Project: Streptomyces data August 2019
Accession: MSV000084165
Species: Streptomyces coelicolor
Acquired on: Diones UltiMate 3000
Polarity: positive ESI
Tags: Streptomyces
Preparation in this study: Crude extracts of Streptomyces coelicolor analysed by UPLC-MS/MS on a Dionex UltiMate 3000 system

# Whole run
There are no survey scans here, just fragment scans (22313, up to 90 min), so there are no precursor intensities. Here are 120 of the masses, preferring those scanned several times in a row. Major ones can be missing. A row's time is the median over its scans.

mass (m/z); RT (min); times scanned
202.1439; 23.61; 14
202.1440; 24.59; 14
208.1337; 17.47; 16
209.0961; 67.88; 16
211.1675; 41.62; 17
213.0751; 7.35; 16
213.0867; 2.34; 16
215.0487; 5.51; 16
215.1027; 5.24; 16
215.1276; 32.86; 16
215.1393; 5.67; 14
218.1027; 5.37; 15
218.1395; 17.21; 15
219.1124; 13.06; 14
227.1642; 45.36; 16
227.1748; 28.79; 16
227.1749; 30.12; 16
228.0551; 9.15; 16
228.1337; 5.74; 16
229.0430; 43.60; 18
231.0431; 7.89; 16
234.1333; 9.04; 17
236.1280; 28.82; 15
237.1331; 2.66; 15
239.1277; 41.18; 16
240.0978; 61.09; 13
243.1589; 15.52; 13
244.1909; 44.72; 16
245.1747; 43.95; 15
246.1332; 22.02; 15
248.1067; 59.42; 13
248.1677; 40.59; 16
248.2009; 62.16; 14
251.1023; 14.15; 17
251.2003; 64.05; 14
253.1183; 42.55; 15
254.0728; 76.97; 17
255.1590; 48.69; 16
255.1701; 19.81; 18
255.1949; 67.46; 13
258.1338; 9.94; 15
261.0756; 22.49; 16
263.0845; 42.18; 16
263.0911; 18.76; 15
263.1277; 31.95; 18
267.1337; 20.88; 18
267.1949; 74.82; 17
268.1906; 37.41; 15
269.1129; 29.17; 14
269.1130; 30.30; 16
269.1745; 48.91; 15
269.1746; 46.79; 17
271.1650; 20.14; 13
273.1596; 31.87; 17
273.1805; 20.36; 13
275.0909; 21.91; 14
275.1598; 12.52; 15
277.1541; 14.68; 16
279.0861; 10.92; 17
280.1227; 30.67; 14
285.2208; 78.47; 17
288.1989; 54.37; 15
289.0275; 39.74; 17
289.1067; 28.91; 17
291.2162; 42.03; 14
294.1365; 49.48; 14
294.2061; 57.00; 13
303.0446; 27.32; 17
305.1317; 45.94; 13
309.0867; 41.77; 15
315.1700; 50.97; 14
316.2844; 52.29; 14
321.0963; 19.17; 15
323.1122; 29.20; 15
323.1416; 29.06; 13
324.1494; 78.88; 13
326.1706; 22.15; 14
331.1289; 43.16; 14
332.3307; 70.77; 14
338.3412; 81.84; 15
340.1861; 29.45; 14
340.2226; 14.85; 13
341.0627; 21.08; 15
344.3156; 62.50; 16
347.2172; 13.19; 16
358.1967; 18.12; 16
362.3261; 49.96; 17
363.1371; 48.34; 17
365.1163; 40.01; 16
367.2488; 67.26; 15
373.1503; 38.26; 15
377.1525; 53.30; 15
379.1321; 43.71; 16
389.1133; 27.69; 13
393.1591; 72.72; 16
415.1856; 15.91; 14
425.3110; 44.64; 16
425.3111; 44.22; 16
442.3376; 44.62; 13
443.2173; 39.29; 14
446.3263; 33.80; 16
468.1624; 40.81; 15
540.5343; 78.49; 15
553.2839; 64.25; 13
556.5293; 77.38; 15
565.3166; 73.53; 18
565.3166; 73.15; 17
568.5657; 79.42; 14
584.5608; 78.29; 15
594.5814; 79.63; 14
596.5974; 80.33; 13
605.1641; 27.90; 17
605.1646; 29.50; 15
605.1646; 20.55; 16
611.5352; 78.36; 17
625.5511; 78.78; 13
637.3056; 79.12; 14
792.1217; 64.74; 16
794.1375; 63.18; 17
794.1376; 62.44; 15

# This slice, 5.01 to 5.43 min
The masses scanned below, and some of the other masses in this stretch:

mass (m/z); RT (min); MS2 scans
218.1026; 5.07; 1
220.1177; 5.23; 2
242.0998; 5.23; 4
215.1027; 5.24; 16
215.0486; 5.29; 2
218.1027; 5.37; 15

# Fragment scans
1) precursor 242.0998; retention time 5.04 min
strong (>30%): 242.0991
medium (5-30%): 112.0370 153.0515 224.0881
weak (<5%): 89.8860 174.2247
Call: [M+Na]+ of C9H17NO5; best candidate, uncertain: pantothenic acid, CC(C)(CO)C(O)C(=O)NCCC(=O)O.
Possible structures for C9H17NO5 [M+Na]+ (probability): pantothenic acid, CC(C)(CO)C(O)C(=O)NCCC(=O)O (60%) | not listed (40%)
Peaks: m/z 112.0370 C3H7NNaO2+ loss of C6H10O3 | m/z 153.0515 C6H10NaO3+ loss of C3H7NO2 | m/z 224.0881 C9H15NNaO4+ loss of H2O | m/z 242.0991 C9H17NNaO5+ (precursor)

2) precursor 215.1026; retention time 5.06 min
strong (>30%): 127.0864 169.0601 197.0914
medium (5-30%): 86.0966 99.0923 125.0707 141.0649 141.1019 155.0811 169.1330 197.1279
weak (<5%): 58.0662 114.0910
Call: Likely formula C9H14N2O4 ([M+H]+, ion C9H15N2O4+).
Possible structures for C9H14N2O4 [M+H]+ (probability): Cairomycin A, CC(C)C1NC(=O)C(CC(=O)O)NC1=O (16%) | not listed (84%)
Peaks: m/z 86.0966 C5H12N+ loss of C4H3NO4 | m/z 99.0923 C5H11N2+ loss of C4H4O4 | m/z 114.0910 C6H12NO+ loss of C3H3NO3 | m/z 125.0707 C6H9N2O+ loss of C3H6O3 | m/z 127.0864 C6H11N2O+ loss of C3H4O3 | m/z 141.0649 C6H9N2O2+ loss of C3H6O2 | m/z 141.1019 C7H13N2O+ loss of C2H2O3 | m/z 155.0811 C7H11N2O2+ loss of C2H4O2 | m/z 169.0601 C7H9N2O3+ loss of C2H6O | m/z 197.0914 C9H13N2O3+ loss of H2O

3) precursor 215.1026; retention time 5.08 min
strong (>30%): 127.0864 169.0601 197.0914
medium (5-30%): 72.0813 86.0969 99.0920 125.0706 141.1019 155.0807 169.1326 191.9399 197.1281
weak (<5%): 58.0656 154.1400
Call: Likely formula C9H14N2O4 ([M+H]+, ion C9H15N2O4+).
Possible structures for C9H14N2O4 [M+H]+ (probability): Cairomycin A, CC(C)C1NC(=O)C(CC(=O)O)NC1=O (16%) | not listed (84%)
Peaks: m/z 72.0813 C4H10N+ loss of C5H5NO4 | m/z 86.0969 C5H12N+ loss of C4H3NO4 | m/z 99.0920 C5H11N2+ loss of C4H4O4 | m/z 125.0706 C6H9N2O+ loss of C3H6O3 | m/z 127.0864 C6H11N2O+ loss of C3H4O3 | m/z 141.1019 C7H13N2O+ loss of C2H2O3 | m/z 155.0807 C7H11N2O2+ loss of C2H4O2 | m/z 169.0601 C7H9N2O3+ loss of C2H6O | m/z 197.0914 C9H13N2O3+ loss of H2O

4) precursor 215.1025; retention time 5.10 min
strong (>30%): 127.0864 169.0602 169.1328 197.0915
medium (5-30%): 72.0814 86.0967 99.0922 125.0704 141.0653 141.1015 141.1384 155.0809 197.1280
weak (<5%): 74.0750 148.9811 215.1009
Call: Likely formula C9H14N2O4 ([M+H]+, ion C9H15N2O4+).
Possible structures for C9H14N2O4 [M+H]+ (probability): Cairomycin A, CC(C)C1NC(=O)C(CC(=O)O)NC1=O (16%) | not listed (84%)
Peaks: m/z 72.0814 C4H10N+ loss of C5H5NO4 | m/z 86.0967 C5H12N+ loss of C4H3NO4 | m/z 99.0922 C5H11N2+ loss of C4H4O4 | m/z 125.0704 C6H9N2O+ loss of C3H6O3 | m/z 127.0864 C6H11N2O+ loss of C3H4O3 | m/z 141.0653 C6H9N2O2+ loss of C3H6O2 | m/z 141.1015 C7H13N2O+ loss of C2H2O3 | m/z 155.0809 C7H11N2O2+ loss of C2H4O2 | m/z 169.0602 C7H9N2O3+ loss of C2H6O | m/z 197.0915 C9H13N2O3+ loss of H2O | m/z 215.1009 C9H15N2O4+ (precursor)

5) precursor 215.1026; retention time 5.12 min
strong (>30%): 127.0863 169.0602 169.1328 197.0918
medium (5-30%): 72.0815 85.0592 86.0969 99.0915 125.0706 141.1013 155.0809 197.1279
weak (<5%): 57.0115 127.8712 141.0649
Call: Likely formula C9H14N2O4 ([M+H]+, ion C9H15N2O4+).
Possible structures for C9H14N2O4 [M+H]+ (probability): Cairomycin A, CC(C)C1NC(=O)C(CC(=O)O)NC1=O (16%) | not listed (84%)
Peaks: m/z 72.0815 C4H10N+ loss of C5H5NO4 | m/z 86.0969 C5H12N+ loss of C4H3NO4 | m/z 99.0915 C5H11N2+ loss of C4H4O4 | m/z 125.0706 C6H9N2O+ loss of C3H6O3 | m/z 127.0863 C6H11N2O+ loss of C3H4O3 | m/z 141.0649 C6H9N2O2+ loss of C3H6O2 | m/z 141.1013 C7H13N2O+ loss of C2H2O3 | m/z 155.0809 C7H11N2O2+ loss of C2H4O2 | m/z 169.0602 C7H9N2O3+ loss of C2H6O | m/z 197.0918 C9H13N2O3+ loss of H2O

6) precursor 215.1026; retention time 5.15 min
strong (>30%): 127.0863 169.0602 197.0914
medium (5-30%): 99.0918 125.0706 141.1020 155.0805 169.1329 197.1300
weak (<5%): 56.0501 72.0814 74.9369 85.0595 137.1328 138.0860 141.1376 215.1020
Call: Likely formula C9H14N2O4 ([M+H]+, ion C9H15N2O4+).
Possible structures for C9H14N2O4 [M+H]+ (probability): Cairomycin A, CC(C)C1NC(=O)C(CC(=O)O)NC1=O (16%) | not listed (84%)
Peaks: m/z 72.0814 C4H10N+ loss of C5H5NO4 | m/z 99.0918 C5H11N2+ loss of C4H4O4 | m/z 125.0706 C6H9N2O+ loss of C3H6O3 | m/z 127.0863 C6H11N2O+ loss of C3H4O3 | m/z 141.1020 C7H13N2O+ loss of C2H2O3 | m/z 155.0805 C7H11N2O2+ loss of C2H4O2 | m/z 169.0602 C7H9N2O3+ loss of C2H6O | m/z 197.0914 C9H13N2O3+ loss of H2O | m/z 215.1020 C9H15N2O4+ (precursor)

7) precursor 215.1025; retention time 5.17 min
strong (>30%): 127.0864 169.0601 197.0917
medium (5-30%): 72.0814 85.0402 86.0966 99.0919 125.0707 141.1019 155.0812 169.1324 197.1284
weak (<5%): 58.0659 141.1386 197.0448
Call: Likely formula C9H14N2O4 ([M+H]+, ion C9H15N2O4+).
Possible structures for C9H14N2O4 [M+H]+ (probability): Cairomycin A, CC(C)C1NC(=O)C(CC(=O)O)NC1=O (16%) | not listed (84%)
Peaks: m/z 58.0659 C3H8N+ loss of C6H7NO4 | m/z 72.0814 C4H10N+ loss of C5H5NO4 | m/z 85.0402 C3H5N2O+ loss of C6H10O3 | m/z 86.0966 C5H12N+ loss of C4H3NO4 | m/z 99.0919 C5H11N2+ loss of C4H4O4 | m/z 125.0707 C6H9N2O+ loss of C3H6O3 | m/z 127.0864 C6H11N2O+ loss of C3H4O3 | m/z 141.1019 C7H13N2O+ loss of C2H2O3 | m/z 155.0812 C7H11N2O2+ loss of C2H4O2 | m/z 169.0601 C7H9N2O3+ loss of C2H6O | m/z 197.0917 C9H13N2O3+ loss of H2O

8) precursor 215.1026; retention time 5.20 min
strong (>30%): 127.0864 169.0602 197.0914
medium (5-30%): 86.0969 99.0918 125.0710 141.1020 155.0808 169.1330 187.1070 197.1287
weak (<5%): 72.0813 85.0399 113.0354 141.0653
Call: Likely formula C9H14N2O4 ([M+H]+, ion C9H15N2O4+).
Possible structures for C9H14N2O4 [M+H]+ (probability): Cairomycin A, CC(C)C1NC(=O)C(CC(=O)O)NC1=O (16%) | not listed (84%)
Peaks: m/z 72.0813 C4H10N+ loss of C5H5NO4 | m/z 86.0969 C5H12N+ loss of C4H3NO4 | m/z 99.0918 C5H11N2+ loss of C4H4O4 | m/z 125.0710 C6H9N2O+ loss of C3H6O3 | m/z 127.0864 C6H11N2O+ loss of C3H4O3 | m/z 141.0653 C6H9N2O2+ loss of C3H6O2 | m/z 141.1020 C7H13N2O+ loss of C2H2O3 | m/z 155.0808 C7H11N2O2+ loss of C2H4O2 | m/z 169.0602 C7H9N2O3+ loss of C2H6O | m/z 187.1070 C8H15N2O3+ loss of CO | m/z 197.0914 C9H13N2O3+ loss of H2O

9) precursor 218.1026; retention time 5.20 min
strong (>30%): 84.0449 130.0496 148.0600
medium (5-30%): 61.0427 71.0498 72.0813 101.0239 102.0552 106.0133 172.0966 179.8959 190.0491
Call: Likely formula C9H15NO5 ([M+H]+, ion C9H16NO5+).
Possible structures for C9H15NO5 [M+H]+ (probability): 2-(butanoylamino)pentanedioic acid, CCCC(=O)NC(CCC(=O)O)C(=O)O (39%) | not listed (61%)
Peaks: m/z 71.0498 C4H7O+ loss of C5H9NO4 | m/z 72.0813 C4H10N+ loss of C5H6O5 | m/z 84.0449 C4H6NO+ loss of C5H10O4 | m/z 101.0239 C4H5O3+ loss of C5H11NO2 | m/z 102.0552 C4H8NO2+ loss of C5H8O3 | m/z 106.0133 C2H4NO4+ loss of C7H12O | m/z 130.0496 C5H8NO3+ loss of C4H8O2 | m/z 148.0600 C5H10NO4+ loss of C4H6O | m/z 172.0966 C8H14NO3+ loss of CH2O2

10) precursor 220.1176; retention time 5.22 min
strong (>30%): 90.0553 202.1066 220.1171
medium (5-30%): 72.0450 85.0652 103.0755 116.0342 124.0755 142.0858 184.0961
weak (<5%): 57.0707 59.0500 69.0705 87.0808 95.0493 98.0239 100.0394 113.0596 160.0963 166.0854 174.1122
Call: [M+H]+ of pantothenic acid (C9H17NO5); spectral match. CC(C)(CO)C(O)C(=O)NCCC(=O)O.
Peaks: m/z 57.0707 C4H9+ loss of C5H9NO5 | m/z 59.0500 C3H7O+ loss of C6H11NO4 | m/z 69.0705 C5H9+ loss of C4H9NO5 | m/z 72.0450 C3H6NO+ loss of C6H12O4 | m/z 85.0652 C5H9O+ loss of C4H9NO4 | m/z 87.0808 C5H11O+ loss of C4H7NO4 | m/z 90.0553 C3H8NO2+ loss of C6H10O3 | m/z 95.0493 C6H7O+ | m/z 98.0239 C4H4NO2+ | m/z 100.0394 C4H6NO2+ loss of C5H12O3 | m/z 103.0755 C5H11O2+ (*C(O)C(C)(C)CO) | m/z 113.0596 C6H9O2+ loss of C3H9NO3 | m/z 116.0342 C4H6NO3+ (*C(=O)NCCC(=O)O) | m/z 124.0755 C7H10NO+ | m/z 142.0858 C7H12NO2+ loss of C2H6O3 | m/z 160.0963 C7H14NO3+ (*CNC(=O)C(O)C(C)(C)CO) | m/z 166.0854 C9H12NO2+ loss of 3 H2O | m/z 174.1122 C8H16NO3+ loss of CH2O2 | m/z 184.0961 C9H14NO3+ loss of 2 H2O | m/z 202.1066 C9H16NO4+ loss of H2O | m/z 220.1171 C9H18NO5+ (precursor)

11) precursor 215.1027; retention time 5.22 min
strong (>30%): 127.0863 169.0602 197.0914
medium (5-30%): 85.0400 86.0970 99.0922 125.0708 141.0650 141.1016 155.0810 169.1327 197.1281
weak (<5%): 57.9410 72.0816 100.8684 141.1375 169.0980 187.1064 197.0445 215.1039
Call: Likely formula C9H14N2O4 ([M+H]+, ion C9H15N2O4+).
Possible structures for C9H14N2O4 [M+H]+ (probability): Cairomycin A, CC(C)C1NC(=O)C(CC(=O)O)NC1=O (16%) | not listed (84%)
Peaks: m/z 85.0400 C3H5N2O+ loss of C6H10O3 | m/z 86.0970 C5H12N+ loss of C4H3NO4 | m/z 99.0922 C5H11N2+ loss of C4H4O4 | m/z 125.0708 C6H9N2O+ loss of C3H6O3 | m/z 127.0863 C6H11N2O+ loss of C3H4O3 | m/z 141.0650 C6H9N2O2+ loss of C3H6O2 | m/z 141.1016 C7H13N2O+ loss of C2H2O3 | m/z 155.0810 C7H11N2O2+ loss of C2H4O2 | m/z 169.0602 C7H9N2O3+ loss of C2H6O | m/z 187.1064 C8H15N2O3+ loss of CO | m/z 197.0914 C9H13N2O3+ loss of H2O | m/z 215.1039 C9H15N2O4+ (precursor)

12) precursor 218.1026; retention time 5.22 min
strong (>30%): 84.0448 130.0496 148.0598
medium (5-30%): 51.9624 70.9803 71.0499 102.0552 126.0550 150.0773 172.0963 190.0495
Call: Likely formula C9H15NO5 ([M+H]+, ion C9H16NO5+). Likely class: Carboxylic acids and derivatives.
Possible structures for C9H15NO5 [M+H]+ (probability): 2-(butanoylamino)pentanedioic acid, CCCC(=O)NC(CCC(=O)O)C(=O)O (43%) | not listed (57%)
Peaks: m/z 71.0499 C4H7O+ loss of C5H9NO4 | m/z 84.0448 C4H6NO+ loss of C5H10O4 | m/z 102.0552 C4H8NO2+ loss of C5H8O3 | m/z 126.0550 C6H8NO2+ loss of C3H8O3 | m/z 130.0496 C5H8NO3+ loss of C4H8O2 | m/z 148.0598 C5H10NO4+ loss of C4H6O | m/z 172.0963 C8H14NO3+ loss of CH2O2

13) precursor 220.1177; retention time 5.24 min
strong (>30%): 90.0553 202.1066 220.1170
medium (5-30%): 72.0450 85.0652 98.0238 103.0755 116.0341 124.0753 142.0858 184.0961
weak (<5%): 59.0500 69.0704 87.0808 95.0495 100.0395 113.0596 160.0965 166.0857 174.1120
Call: C9H17NO5, seen as [M+H]+. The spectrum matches pantothenic acid, CC(C)(CO)C(O)C(=O)NCCC(=O)O (MSI level 2). No standard was run, so an isomer is possible.
Peaks: m/z 59.0500 C3H7O+ loss of C6H11NO4 | m/z 69.0704 C5H9+ loss of C4H9NO5 | m/z 72.0450 C3H6NO+ loss of C6H12O4 | m/z 85.0652 C5H9O+ loss of C4H9NO4 | m/z 87.0808 C5H11O+ loss of C4H7NO4 | m/z 90.0553 C3H8NO2+ loss of C6H10O3 | m/z 95.0495 C6H7O+ | m/z 98.0238 C4H4NO2+ | m/z 100.0395 C4H6NO2+ loss of C5H12O3 | m/z 103.0755 C5H11O2+ (*C(O)C(C)(C)CO) | m/z 113.0596 C6H9O2+ loss of C3H9NO3 | m/z 116.0341 C4H6NO3+ (*C(=O)NCCC(=O)O) | m/z 124.0753 C7H10NO+ | m/z 142.0858 C7H12NO2+ loss of C2H6O3 | m/z 160.0965 C7H14NO3+ (*CNC(=O)C(O)C(C)(C)CO) | m/z 166.0857 C9H12NO2+ loss of 3 H2O | m/z 174.1120 C8H16NO3+ loss of CH2O2 | m/z 184.0961 C9H14NO3+ loss of 2 H2O | m/z 202.1066 C9H16NO4+ loss of H2O | m/z 220.1170 C9H18NO5+ (precursor)

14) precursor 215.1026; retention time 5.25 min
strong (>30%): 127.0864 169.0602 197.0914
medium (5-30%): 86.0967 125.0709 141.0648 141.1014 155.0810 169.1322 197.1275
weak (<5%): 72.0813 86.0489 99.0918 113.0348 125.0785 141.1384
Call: Likely formula C9H14N2O4 ([M+H]+, ion C9H15N2O4+).
Possible structures for C9H14N2O4 [M+H]+ (probability): Cairomycin A, CC(C)C1NC(=O)C(CC(=O)O)NC1=O (16%) | not listed (84%)
Peaks: m/z 72.0813 C4H10N+ loss of C5H5NO4 | m/z 86.0967 C5H12N+ loss of C4H3NO4 | m/z 99.0918 C5H11N2+ loss of C4H4O4 | m/z 125.0709 C6H9N2O+ loss of C3H6O3 | m/z 127.0864 C6H11N2O+ loss of C3H4O3 | m/z 141.0648 C6H9N2O2+ loss of C3H6O2 | m/z 141.1014 C7H13N2O+ loss of C2H2O3 | m/z 155.0810 C7H11N2O2+ loss of C2H4O2 | m/z 169.0602 C7H9N2O3+ loss of C2H6O | m/z 197.0914 C9H13N2O3+ loss of H2O

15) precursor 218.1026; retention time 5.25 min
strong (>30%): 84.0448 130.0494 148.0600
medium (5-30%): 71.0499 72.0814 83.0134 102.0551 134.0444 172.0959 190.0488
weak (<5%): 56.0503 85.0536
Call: Likely formula C9H15NO5 ([M+H]+, ion C9H16NO5+). Likely class: Carboxylic acids and derivatives.
Possible structures for C9H15NO5 [M+H]+ (probability): 2-(butanoylamino)pentanedioic acid, CCCC(=O)NC(CCC(=O)O)C(=O)O (39%) | not listed (61%)
Peaks: m/z 56.0503 C3H6N+ loss of C6H10O5 | m/z 71.0499 C4H7O+ loss of C5H9NO4 | m/z 72.0814 C4H10N+ loss of C5H6O5 | m/z 83.0134 C4H3O2+ loss of C5H13NO3 | m/z 84.0448 C4H6NO+ loss of C5H10O4 | m/z 102.0551 C4H8NO2+ loss of C5H8O3 | m/z 130.0494 C5H8NO3+ loss of C4H8O2 | m/z 134.0444 C4H8NO4+ loss of C5H8O | m/z 148.0600 C5H10NO4+ loss of C4H6O | m/z 172.0959 C8H14NO3+ loss of CH2O2

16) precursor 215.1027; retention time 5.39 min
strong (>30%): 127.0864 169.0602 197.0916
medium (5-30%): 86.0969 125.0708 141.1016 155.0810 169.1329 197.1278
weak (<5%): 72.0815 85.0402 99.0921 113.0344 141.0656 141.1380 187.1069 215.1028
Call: Likely formula C9H14N2O4 ([M+H]+, ion C9H15N2O4+).
Possible structures for C9H14N2O4 [M+H]+ (probability): Cairomycin A, CC(C)C1NC(=O)C(CC(=O)O)NC1=O (16%) | not listed (84%)
Peaks: m/z 85.0402 C3H5N2O+ loss of C6H10O3 | m/z 86.0969 C5H12N+ loss of C4H3NO4 | m/z 125.0708 C6H9N2O+ loss of C3H6O3 | m/z 127.0864 C6H11N2O+ loss of C3H4O3 | m/z 141.1016 C7H13N2O+ loss of C2H2O3 | m/z 155.0810 C7H11N2O2+ loss of C2H4O2 | m/z 169.0602 C7H9N2O3+ loss of C2H6O | m/z 197.0916 C9H13N2O3+ loss of H2O | m/z 215.1028 C9H15N2O4+ (precursor)

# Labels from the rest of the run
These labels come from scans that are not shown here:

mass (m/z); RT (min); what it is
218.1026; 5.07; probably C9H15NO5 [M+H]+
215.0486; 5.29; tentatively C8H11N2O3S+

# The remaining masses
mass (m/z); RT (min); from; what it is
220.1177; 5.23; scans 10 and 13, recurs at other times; putatively pantothenic acid, C9H17NO5 [M+H]+ (perhaps background, or a peak's tail)
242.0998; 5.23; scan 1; tentatively pantothenic acid, C9H17NO5 [M+Na]+
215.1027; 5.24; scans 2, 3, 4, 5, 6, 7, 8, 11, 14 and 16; probably C9H14N2O4 [M+H]+
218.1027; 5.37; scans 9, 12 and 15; probably C9H15NO5 [M+H]+